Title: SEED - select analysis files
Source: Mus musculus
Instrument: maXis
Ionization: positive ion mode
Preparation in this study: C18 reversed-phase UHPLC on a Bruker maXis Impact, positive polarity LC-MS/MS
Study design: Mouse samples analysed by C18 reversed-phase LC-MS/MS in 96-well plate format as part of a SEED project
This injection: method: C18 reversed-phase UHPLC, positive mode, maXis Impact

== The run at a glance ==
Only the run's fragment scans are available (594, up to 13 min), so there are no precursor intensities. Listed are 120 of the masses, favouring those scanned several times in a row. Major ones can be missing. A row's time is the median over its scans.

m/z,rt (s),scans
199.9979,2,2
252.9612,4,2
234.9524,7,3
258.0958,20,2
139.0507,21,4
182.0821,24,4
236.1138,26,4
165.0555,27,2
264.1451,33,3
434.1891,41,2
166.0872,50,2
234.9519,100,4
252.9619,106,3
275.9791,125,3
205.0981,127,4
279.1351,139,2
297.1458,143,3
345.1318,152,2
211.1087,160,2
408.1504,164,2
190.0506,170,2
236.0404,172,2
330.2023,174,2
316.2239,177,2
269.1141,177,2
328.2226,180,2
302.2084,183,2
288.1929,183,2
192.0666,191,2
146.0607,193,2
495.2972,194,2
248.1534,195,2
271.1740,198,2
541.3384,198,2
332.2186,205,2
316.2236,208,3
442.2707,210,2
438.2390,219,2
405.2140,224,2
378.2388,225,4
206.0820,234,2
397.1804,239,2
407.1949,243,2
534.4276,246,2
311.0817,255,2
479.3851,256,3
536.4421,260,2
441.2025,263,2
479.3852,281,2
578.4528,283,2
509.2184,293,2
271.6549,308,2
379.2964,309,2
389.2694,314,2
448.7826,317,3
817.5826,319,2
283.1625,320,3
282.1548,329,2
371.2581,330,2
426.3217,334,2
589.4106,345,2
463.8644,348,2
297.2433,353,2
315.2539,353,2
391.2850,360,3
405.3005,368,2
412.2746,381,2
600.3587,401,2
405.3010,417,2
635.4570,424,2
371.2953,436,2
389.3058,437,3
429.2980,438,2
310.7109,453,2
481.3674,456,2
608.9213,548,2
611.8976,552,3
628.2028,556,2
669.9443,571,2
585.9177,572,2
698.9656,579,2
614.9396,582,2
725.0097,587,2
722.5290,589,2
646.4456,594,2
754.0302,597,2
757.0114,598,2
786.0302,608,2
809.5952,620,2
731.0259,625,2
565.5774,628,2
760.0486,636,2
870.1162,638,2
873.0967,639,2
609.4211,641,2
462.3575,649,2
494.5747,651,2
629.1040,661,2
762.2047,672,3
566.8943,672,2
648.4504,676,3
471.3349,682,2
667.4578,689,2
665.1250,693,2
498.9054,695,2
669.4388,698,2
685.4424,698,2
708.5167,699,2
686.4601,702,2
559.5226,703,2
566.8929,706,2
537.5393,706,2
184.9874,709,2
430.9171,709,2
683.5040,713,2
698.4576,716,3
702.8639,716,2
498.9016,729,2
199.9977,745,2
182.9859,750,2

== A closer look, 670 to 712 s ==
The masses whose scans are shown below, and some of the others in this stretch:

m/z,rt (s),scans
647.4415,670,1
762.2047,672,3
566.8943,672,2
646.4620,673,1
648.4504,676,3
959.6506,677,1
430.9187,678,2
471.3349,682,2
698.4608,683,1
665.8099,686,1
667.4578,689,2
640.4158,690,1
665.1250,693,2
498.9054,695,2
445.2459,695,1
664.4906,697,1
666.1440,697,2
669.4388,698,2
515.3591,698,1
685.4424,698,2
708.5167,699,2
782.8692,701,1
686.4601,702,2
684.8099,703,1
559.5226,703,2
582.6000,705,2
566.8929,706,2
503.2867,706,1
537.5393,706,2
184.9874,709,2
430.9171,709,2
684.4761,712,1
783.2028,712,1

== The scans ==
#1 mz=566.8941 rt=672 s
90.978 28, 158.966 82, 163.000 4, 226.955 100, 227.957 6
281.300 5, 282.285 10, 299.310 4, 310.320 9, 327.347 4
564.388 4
Reads as inorganic or metal-containing ion.

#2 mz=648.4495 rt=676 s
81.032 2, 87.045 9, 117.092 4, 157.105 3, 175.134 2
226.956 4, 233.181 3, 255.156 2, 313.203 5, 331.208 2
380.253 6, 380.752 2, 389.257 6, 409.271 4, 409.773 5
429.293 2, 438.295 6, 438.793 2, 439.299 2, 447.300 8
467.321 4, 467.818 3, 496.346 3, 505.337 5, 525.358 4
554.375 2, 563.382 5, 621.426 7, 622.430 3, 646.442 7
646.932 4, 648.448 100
Fragments with one fitting formula: 117.092 C6H13O2+, 87.045 C4H7O2+.

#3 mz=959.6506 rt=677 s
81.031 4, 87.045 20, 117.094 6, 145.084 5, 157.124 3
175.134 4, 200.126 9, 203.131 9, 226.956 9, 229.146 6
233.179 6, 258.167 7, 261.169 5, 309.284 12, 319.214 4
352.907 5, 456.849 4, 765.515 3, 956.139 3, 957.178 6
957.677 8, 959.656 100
Fragments with one fitting formula: 157.124 C9H17O2+, 87.045 C4H7O2+.

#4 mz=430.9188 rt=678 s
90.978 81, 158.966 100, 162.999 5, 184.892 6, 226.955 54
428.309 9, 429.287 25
Likely salt cluster ion: C6H6O12Na7+.

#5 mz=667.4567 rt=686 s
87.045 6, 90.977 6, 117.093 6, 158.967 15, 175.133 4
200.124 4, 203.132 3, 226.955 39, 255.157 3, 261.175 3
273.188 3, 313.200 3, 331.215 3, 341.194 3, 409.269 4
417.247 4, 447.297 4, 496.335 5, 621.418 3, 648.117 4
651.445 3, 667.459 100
Fragments with one fitting formula: 117.093 C6H13O2+, 87.045 C4H7O2+.

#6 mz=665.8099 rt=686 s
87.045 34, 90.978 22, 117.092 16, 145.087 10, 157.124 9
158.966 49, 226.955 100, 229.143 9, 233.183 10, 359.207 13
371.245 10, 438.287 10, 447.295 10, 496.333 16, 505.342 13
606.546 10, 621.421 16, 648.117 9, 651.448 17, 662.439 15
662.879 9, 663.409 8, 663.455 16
Reads as inorganic or metal-containing ion. This scan alone may not settle the call.

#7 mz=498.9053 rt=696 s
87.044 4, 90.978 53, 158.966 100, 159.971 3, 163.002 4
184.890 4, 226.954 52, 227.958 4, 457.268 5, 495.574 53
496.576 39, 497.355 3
Reads as salt cluster ion.

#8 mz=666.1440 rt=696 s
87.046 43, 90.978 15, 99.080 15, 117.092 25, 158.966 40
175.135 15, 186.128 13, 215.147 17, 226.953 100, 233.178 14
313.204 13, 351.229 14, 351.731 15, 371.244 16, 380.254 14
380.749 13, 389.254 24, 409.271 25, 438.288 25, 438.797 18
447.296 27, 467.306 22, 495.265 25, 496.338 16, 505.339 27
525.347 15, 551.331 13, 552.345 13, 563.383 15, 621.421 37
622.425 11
Fragments with one fitting formula: 117.092 C6H13O2+, 87.046 C4H7O2+.

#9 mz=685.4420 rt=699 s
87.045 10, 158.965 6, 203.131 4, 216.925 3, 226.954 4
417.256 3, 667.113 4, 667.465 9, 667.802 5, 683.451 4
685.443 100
Best ion formula, uncertain: C42H63NaO4P+. This ion alone may not settle the call.

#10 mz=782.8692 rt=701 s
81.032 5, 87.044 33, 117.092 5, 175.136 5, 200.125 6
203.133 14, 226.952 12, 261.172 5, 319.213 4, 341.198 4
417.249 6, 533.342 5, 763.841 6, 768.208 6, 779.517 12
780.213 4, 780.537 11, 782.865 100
Fragments with one fitting formula: 117.092 C6H13O2+, 87.044 C4H7O2+.

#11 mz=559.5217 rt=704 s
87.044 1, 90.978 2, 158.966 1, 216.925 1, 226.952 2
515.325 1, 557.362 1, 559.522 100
Ion formula C34H68N2NaO2+; adduct and structure open. This ion alone may not settle the call.

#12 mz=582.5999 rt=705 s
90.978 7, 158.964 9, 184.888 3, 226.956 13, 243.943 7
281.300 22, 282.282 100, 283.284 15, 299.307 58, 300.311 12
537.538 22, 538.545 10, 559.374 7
[M+NH4]+ of C36H72N2O2; probably N-[2-(hexadecanoylamino)ethyl]octadecanamide, CCCCCCCCCCCCCCCCCC(=O)NCCNC(=O)CCCCCCCCCCCCCCC or a near isomer.
Assigned peaks: m/z 537.538 C34H69N2O2+ (C2H7N lost) | m/z 299.307 C18H39N2O+ | m/z 282.282 C18H36NO+

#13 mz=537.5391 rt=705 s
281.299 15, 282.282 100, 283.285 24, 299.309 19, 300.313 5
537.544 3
[M+H]+ of C34H68N2O2; a weak lead is N-[2-(hexadecanoylamino)ethyl]hexadecanamide, CCCCCCCCCCCCCCCC(=O)NCCNC(=O)CCCCCCCCCCCCCCC or something close to it. Class: Fatty Acyls.
Assigned peaks: m/z 299.309 C18H39N2O+ | m/z 282.282 C18H36NO+

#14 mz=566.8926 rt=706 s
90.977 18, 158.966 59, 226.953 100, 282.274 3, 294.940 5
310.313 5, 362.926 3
Reads as salt cluster ion.

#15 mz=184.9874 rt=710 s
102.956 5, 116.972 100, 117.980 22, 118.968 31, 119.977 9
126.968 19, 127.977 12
Reads as inorganic or metal-containing ion.

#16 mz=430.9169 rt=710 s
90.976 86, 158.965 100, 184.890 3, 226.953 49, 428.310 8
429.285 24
Reads as salt cluster ion.

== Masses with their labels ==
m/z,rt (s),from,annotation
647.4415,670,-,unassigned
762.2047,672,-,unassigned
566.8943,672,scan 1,probably an inorganic or metal-containing ion
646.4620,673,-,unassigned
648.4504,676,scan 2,unassigned
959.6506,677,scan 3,unassigned
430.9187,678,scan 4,probably a salt cluster ion
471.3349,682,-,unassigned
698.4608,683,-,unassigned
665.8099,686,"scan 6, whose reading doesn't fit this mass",unassigned
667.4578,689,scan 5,unassigned
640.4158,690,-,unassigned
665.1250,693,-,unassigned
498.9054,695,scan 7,probably a salt cluster ion
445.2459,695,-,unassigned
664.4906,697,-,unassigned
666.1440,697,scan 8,unassigned
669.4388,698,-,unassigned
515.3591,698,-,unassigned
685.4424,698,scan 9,tentatively C42H63NaO4P+
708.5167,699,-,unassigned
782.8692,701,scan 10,unassigned
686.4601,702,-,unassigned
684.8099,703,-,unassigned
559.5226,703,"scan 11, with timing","probably [M+Na]+ of the molecule that gives 537.5393 (tentatively N-[2-(hexadecanoylamino)ethyl]hexadecanamide or an isomer), usually a lab contaminant"
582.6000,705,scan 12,"likely N-[2-(hexadecanoylamino)ethyl]octadecanamide or an isomer, C36H72N2O2 [M+NH4]+, usually a lab contaminant"
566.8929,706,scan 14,probably a salt cluster ion
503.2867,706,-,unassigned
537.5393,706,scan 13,"tentatively N-[2-(hexadecanoylamino)ethyl]hexadecanamide or an isomer, C34H68N2O2 [M+H]+, usually a lab contaminant"
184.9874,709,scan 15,probably an inorganic or metal-containing ion
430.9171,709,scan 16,probably a salt cluster ion
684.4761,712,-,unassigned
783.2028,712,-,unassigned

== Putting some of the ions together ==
- At 706 s, 2 masses probably come from one molecule, tentatively N-[2-(hexadecanoylamino)ethyl]hexadecanamide or an isomer (C34H68N2O2), usually a lab contaminant: 537.5393 [M+H]+ and 559.5226 [M+Na]+.